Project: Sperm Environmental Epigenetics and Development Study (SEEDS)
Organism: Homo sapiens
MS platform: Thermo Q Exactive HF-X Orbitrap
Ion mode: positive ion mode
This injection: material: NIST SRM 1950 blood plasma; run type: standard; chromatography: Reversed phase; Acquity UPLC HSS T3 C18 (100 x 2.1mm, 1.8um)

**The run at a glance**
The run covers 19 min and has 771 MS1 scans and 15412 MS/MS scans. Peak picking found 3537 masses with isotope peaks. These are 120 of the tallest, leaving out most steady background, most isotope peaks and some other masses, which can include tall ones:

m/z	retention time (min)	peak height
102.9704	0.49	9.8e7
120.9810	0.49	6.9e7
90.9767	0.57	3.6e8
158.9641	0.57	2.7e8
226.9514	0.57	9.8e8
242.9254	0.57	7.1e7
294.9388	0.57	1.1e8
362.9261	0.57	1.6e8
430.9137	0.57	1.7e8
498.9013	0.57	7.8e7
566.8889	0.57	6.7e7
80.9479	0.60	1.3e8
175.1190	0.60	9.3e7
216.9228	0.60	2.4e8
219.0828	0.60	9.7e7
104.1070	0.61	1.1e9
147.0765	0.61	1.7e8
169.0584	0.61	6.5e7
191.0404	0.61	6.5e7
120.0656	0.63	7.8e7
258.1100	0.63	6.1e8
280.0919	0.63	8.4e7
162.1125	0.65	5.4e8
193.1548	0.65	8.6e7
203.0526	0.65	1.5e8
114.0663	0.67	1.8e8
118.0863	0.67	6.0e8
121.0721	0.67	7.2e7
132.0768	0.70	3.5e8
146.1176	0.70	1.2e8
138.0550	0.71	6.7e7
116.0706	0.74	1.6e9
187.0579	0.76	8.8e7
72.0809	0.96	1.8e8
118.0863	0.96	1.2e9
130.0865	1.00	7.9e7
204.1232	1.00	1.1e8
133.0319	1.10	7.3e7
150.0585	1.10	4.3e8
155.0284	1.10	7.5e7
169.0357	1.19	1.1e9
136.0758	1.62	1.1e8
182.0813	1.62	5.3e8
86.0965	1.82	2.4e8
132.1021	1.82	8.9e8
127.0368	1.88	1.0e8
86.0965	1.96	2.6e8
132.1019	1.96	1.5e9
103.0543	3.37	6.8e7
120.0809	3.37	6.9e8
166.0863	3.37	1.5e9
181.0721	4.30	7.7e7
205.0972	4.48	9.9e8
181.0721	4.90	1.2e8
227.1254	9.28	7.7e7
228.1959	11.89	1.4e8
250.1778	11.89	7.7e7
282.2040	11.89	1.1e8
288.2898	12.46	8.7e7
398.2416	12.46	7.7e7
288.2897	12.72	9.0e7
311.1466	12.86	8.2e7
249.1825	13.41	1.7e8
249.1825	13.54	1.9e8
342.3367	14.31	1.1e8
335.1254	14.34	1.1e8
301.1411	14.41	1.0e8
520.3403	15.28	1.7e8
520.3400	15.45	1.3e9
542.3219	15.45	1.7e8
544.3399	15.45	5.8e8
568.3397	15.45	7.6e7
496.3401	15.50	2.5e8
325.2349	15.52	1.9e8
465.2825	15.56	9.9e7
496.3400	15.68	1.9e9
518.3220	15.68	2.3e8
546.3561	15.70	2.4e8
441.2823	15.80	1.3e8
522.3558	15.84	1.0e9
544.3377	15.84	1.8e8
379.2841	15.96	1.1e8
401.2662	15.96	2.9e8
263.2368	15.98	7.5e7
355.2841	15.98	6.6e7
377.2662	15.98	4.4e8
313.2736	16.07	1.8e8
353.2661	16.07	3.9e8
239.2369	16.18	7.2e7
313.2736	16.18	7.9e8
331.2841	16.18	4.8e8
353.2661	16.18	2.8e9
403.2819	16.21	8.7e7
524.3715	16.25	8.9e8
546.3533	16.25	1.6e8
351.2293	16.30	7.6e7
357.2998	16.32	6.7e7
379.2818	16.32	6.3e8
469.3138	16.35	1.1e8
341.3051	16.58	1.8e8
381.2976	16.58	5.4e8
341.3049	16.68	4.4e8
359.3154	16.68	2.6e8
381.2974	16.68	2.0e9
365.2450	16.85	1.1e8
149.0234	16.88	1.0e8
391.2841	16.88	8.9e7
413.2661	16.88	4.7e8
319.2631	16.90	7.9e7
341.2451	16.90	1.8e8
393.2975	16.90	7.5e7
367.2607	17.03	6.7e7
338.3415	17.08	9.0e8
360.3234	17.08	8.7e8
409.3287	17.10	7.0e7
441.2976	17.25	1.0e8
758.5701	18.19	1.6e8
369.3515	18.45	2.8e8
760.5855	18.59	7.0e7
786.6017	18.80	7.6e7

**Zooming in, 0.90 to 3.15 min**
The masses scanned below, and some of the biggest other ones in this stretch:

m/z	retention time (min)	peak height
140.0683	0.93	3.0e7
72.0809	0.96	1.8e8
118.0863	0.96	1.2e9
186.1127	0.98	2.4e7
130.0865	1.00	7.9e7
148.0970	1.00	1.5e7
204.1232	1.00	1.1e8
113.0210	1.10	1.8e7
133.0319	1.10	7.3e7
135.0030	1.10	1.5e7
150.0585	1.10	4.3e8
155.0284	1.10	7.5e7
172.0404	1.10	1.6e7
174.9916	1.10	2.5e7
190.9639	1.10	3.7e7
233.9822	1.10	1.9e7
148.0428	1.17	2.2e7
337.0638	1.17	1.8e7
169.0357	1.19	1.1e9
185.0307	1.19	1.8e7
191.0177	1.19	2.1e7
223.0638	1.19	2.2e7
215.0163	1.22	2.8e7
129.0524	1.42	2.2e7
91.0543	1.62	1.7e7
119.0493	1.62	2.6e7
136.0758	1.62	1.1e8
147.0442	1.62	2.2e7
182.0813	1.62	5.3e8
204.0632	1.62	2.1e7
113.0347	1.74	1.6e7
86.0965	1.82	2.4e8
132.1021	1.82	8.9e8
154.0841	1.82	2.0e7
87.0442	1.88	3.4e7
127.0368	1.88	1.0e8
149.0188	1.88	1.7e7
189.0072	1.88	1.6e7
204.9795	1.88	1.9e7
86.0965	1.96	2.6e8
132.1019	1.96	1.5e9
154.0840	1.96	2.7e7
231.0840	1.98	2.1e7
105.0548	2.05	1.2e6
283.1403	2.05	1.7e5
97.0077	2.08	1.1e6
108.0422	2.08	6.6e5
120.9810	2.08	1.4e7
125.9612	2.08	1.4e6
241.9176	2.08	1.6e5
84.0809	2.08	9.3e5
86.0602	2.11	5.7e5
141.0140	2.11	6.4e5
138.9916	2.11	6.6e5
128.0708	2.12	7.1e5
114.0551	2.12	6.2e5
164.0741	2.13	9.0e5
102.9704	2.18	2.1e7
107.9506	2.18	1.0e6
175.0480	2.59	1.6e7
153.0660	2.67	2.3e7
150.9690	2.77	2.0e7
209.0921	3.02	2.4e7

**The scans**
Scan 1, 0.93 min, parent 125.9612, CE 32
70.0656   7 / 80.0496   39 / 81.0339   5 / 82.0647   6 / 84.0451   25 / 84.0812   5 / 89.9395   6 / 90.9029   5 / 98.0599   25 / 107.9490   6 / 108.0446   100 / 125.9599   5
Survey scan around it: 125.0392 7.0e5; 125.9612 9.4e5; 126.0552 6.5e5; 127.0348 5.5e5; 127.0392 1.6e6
No confident match or formula. The spectrum may be mixed.

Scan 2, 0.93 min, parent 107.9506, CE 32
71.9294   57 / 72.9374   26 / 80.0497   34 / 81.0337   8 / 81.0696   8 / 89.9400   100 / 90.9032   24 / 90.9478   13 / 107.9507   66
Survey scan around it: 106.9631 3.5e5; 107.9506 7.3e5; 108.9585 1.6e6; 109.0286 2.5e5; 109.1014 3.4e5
Reads as inorganic or metal-containing ion.

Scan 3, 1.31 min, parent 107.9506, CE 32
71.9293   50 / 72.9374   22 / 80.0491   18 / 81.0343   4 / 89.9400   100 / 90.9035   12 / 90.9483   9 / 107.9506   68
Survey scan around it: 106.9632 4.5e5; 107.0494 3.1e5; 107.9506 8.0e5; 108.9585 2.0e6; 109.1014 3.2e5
Reads as inorganic or metal-containing ion.

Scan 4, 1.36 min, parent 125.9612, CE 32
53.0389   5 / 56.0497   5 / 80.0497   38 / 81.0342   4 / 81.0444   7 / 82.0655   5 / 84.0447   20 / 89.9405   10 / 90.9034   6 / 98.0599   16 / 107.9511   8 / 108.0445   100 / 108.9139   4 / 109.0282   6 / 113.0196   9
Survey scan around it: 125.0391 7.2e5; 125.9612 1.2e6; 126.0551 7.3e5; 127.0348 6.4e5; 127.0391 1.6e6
Neutral losses: 2 H2O to 89.9405.

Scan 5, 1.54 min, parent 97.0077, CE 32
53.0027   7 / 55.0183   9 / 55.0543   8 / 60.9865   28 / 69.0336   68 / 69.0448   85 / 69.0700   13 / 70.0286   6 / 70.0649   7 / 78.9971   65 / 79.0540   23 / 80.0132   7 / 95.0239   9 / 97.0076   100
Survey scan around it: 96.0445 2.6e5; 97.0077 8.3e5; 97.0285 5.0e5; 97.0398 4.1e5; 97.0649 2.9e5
Neutral losses: H2O to 78.9971, 2 H2O to 60.9865. The spectrum may be mixed.

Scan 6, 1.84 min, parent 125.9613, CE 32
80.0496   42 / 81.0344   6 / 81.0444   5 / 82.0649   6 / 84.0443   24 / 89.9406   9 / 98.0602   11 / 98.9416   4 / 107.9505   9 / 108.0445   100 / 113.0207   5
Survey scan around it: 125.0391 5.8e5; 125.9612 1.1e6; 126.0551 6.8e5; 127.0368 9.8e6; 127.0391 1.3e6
No confident match or formula.

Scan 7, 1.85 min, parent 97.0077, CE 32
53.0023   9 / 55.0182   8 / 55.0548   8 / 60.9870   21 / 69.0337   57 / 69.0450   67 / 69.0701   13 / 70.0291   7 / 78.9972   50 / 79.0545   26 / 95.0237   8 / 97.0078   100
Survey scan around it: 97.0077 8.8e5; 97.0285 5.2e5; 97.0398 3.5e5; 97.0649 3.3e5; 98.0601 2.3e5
Neutral losses: H2O to 78.9972, 2 H2O to 60.9870. The spectrum may be mixed.

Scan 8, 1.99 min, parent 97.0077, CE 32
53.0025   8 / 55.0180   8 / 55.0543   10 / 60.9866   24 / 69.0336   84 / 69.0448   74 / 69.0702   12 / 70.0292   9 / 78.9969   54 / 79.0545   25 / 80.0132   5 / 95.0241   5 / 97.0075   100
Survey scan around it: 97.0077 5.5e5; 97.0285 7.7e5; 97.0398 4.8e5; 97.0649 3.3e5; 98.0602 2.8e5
Neutral losses: H2O to 78.9969. The spectrum may be mixed.

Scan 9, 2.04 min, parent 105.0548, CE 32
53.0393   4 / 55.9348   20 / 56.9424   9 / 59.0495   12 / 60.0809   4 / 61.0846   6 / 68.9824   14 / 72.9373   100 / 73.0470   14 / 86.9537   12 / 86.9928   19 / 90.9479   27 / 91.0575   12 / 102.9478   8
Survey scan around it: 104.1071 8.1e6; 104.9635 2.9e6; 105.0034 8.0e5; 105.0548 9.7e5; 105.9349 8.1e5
Best ion formula, uncertain: C4H9O3+. Some main peaks are unassigned, so the spectrum may be mixed. The spectrum may be mixed.

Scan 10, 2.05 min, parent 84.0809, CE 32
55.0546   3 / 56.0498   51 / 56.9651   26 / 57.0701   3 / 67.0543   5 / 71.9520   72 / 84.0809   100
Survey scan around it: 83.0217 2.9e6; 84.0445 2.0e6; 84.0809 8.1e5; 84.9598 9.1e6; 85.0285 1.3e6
The ion is C5H10N+. The spectrum may be mixed.

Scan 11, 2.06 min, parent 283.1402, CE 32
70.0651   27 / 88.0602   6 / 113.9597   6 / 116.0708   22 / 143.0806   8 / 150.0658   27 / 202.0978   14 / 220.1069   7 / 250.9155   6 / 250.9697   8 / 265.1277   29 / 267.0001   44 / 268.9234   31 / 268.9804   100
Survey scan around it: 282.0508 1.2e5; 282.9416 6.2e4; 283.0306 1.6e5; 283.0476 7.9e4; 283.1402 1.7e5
Low-mass fragments fit 150.0658 C7H8N3O+, 116.0708 C5H10NO2+, 70.0651 C4H8N+. Possible markers: 70.0651 (proline immonium). The spectrum may be mixed.

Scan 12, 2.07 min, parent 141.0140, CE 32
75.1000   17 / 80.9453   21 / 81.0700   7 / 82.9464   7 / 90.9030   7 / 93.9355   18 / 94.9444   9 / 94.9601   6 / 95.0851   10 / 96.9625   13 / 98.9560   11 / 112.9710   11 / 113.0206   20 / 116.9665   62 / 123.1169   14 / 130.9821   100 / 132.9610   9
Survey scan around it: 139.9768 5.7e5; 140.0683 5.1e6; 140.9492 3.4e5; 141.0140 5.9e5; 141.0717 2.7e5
Reads as inorganic or metal-containing ion. The spectrum may be mixed.

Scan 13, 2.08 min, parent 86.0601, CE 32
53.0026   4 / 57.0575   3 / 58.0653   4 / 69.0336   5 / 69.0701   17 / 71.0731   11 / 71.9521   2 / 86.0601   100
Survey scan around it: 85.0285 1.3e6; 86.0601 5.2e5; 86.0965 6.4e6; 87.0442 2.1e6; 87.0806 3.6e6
The ion is C4H8NO+. May be an in-source fragment. The spectrum may be mixed.

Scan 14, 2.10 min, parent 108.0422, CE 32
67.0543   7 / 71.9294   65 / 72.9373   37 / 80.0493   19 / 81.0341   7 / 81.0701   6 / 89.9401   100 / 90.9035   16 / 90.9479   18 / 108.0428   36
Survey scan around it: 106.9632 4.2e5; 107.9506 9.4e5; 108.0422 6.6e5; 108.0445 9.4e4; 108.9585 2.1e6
Best ion formula, uncertain: C4H7NNaO+. Another ion of the same compound would help confirm this. Some main peaks are unassigned, so the spectrum may be mixed. The spectrum may be mixed.

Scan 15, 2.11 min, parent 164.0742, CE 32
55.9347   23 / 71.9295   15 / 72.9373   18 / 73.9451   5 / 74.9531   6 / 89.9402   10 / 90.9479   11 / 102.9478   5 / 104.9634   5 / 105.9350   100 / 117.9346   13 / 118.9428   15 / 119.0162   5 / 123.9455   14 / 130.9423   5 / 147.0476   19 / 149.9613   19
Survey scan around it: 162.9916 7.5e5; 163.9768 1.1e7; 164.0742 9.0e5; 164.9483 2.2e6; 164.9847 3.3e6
Best ion formula, uncertain: C6H14NO2S+. Some main peaks are unassigned, so the spectrum may be mixed. The spectrum may be mixed.

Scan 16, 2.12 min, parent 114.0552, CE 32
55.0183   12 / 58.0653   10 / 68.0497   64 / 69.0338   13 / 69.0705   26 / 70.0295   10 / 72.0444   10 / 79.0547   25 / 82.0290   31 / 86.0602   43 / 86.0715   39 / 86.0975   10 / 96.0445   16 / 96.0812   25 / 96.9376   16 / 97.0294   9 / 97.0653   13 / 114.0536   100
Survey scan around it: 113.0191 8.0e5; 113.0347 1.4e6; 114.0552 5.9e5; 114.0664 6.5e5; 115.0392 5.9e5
Likely formula C5H7NO2 ([M+H]+, ion C5H8NO2+).
Peak formulas, by exact mass:
97.0294 = C5H5O2+
96.0445 = C5H6NO+
86.0602 = C4H8NO+
82.0290 = C4H4NO+
72.0444 = C3H6NO+
70.0295 = C3H4NO+
69.0338 = C4H5O+
68.0497 = C4H6N+
58.0653 = C3H8N+
55.0183 = C3H3O+

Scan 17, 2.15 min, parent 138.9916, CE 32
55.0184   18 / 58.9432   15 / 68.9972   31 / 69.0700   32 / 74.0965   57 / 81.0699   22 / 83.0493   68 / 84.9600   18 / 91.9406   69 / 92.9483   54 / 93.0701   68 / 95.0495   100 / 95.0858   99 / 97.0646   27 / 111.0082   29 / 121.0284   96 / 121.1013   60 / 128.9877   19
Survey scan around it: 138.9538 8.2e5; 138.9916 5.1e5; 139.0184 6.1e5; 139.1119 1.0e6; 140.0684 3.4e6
Unassigned. The spectrum may be mixed.

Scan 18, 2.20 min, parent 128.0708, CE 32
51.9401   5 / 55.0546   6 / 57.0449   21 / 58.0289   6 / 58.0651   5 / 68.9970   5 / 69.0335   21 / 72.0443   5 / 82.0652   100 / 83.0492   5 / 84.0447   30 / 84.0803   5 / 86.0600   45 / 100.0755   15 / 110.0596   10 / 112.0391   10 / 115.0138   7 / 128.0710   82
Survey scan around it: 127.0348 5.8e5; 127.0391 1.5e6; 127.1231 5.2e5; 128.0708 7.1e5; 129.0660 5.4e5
The ion is C6H10NO2+.
Peak formulas, by exact mass:
128.0710 = C6H10NO2+ precursor
112.0391 = C5H6NO2+
110.0596 = C6H8NO+
100.0755 = C5H10NO+
86.0600 = C4H8NO+
84.0803 = C5H10N+
84.0447 = C4H6NO+
83.0492 = C5H7O+
82.0652 = C5H8N+
72.0443 = C3H6NO+
69.0335 = C4H5O+
68.9970 = C3HO2+
58.0651 = C3H8N+
58.0289 = C2H4NO+
55.0546 = C4H7+

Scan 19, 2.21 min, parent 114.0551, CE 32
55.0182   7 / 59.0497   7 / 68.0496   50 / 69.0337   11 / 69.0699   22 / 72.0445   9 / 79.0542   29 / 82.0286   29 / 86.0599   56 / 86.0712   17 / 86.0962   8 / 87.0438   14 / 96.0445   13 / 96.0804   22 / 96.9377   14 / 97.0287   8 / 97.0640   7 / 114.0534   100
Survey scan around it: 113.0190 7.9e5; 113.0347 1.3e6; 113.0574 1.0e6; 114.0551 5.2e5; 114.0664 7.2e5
Likely formula C5H7NO2 ([M+H]+, ion C5H8NO2+).
Peak formulas, by exact mass:
97.0287 = C5H5O2+
96.0445 = C5H6NO+
87.0438 = C4H7O2+
86.0599 = C4H8NO+
82.0286 = C4H4NO+
72.0445 = C3H6NO+
69.0337 = C4H5O+
68.0496 = C4H6N+
59.0497 = C3H7O+
55.0182 = C3H3O+
Candidates for C5H7NO2 [M+H]+, with the chance of each:
N-Methylsuccinimide, CN1C(=O)CCC1=O 12%
not listed 88%

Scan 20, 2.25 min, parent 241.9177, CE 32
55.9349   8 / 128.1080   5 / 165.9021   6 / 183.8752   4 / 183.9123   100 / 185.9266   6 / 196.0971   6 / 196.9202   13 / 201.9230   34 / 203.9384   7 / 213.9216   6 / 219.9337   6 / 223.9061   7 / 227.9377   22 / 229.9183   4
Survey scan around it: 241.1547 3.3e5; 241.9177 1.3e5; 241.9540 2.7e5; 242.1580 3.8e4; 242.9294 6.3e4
Reads as inorganic or metal-containing ion. The spectrum may be mixed.

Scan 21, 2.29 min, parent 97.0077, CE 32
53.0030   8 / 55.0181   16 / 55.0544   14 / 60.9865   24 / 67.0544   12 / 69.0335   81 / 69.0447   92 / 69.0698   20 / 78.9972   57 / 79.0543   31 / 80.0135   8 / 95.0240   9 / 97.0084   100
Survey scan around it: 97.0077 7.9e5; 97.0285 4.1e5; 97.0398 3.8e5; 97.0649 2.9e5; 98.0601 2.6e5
Neutral losses: H2O to 78.9972. The spectrum may be mixed.

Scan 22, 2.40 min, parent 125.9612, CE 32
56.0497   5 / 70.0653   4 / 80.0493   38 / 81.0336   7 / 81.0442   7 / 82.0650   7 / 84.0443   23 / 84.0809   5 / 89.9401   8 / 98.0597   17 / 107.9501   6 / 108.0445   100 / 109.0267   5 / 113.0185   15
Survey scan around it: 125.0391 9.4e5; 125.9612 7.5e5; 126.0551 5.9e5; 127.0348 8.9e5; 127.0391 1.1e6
No confident match or formula. The spectrum may be mixed.

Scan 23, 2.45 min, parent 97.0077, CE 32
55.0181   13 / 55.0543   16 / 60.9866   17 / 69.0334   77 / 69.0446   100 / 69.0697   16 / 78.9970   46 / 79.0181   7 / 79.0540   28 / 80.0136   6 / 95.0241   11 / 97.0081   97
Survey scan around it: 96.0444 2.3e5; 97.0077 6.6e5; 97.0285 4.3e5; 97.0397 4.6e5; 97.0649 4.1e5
Neutral losses: H2O to 78.9970. The spectrum may be mixed.

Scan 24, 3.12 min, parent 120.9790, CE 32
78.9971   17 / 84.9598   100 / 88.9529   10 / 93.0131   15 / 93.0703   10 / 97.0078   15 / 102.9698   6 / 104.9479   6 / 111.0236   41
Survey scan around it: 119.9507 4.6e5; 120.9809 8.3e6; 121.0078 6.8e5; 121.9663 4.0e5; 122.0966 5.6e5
Neutral losses: CH4O to 88.9529.

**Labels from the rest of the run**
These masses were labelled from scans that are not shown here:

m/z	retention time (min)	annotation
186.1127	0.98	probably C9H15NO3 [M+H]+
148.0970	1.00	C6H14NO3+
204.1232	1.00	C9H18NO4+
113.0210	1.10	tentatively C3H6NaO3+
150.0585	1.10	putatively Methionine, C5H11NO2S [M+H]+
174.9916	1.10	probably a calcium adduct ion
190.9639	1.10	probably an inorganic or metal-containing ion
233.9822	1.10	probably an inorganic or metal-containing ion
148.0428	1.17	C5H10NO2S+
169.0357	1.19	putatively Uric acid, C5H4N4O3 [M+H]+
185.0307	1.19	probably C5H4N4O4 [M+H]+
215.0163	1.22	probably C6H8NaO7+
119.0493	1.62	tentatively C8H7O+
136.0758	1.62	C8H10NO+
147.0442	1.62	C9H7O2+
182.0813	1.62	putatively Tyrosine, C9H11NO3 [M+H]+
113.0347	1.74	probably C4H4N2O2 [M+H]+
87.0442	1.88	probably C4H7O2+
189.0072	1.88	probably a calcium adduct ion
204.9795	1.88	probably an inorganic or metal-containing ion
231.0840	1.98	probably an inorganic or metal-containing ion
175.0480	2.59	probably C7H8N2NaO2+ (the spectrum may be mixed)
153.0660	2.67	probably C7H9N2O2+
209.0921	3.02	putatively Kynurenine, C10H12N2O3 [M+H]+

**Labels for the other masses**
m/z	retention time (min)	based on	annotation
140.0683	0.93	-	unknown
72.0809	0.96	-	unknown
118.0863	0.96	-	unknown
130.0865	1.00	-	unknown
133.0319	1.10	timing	probably [M+H-NH3]+ of the molecule that gives 150.0585 (putatively Methionine)
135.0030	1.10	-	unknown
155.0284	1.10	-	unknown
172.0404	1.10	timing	probably [M+Na]+ of the molecule that gives 150.0585 (putatively Methionine)
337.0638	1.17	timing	probably [2M+H]+ of the molecule that gives 169.0357 (putatively Uric acid)
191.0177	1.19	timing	probably [M+Na]+ of the molecule that gives 169.0357 (putatively Uric acid)
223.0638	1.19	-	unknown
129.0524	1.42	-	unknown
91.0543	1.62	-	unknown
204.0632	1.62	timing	probably [M+Na]+ of the molecule that gives 182.0813 (putatively Tyrosine)
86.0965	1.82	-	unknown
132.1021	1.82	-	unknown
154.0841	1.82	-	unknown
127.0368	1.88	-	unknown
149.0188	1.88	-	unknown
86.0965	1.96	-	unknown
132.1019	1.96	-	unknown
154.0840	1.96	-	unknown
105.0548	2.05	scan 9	tentatively C4H9O3+ (the spectrum may be mixed)
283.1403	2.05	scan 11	unknown
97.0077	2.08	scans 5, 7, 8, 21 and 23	unknown
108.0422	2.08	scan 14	tentatively C4H7NNaO+ (the spectrum may be mixed)
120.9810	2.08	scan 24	unknown
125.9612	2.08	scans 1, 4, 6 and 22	unknown
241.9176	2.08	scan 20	probably an inorganic or metal-containing ion
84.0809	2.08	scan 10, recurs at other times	probably C5H10N+ (the spectrum may be mixed) (perhaps background, or a peak's tail)
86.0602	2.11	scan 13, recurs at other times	probably C4H8NO+ (the spectrum may be mixed) (perhaps background, or a peak's tail)
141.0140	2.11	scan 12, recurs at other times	probably an inorganic or metal-containing ion (perhaps background, or a peak's tail)
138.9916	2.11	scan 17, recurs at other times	unknown (perhaps background, or a peak's tail)
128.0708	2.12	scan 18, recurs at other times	C6H10NO2+ (perhaps background, or a peak's tail)
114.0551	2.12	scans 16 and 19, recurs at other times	probably C5H7NO2 [M+H]+ (perhaps background, or a peak's tail)
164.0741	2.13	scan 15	tentatively C6H14NO2S+ (the spectrum may be mixed)
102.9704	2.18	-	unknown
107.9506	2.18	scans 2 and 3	probably an inorganic or metal-containing ion
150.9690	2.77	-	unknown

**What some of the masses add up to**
- At 1.10 min, 3 masses probably come from one molecule, putatively Methionine (C5H11NO2S): 150.0585 [M+H]+, 172.0404 [M+Na]+ and 133.0319 [M+H-NH3]+.
- At 1.19 min, 3 masses probably come from one molecule, putatively Uric acid (C5H4N4O3): 169.0357 [M+H]+, 191.0177 [M+Na]+ and 337.0638 [2M+H]+.
- At 1.62 min, 2 masses probably come from one molecule, putatively Tyrosine (C9H11NO3): 182.0813 [M+H]+ and 204.0632 [M+Na]+.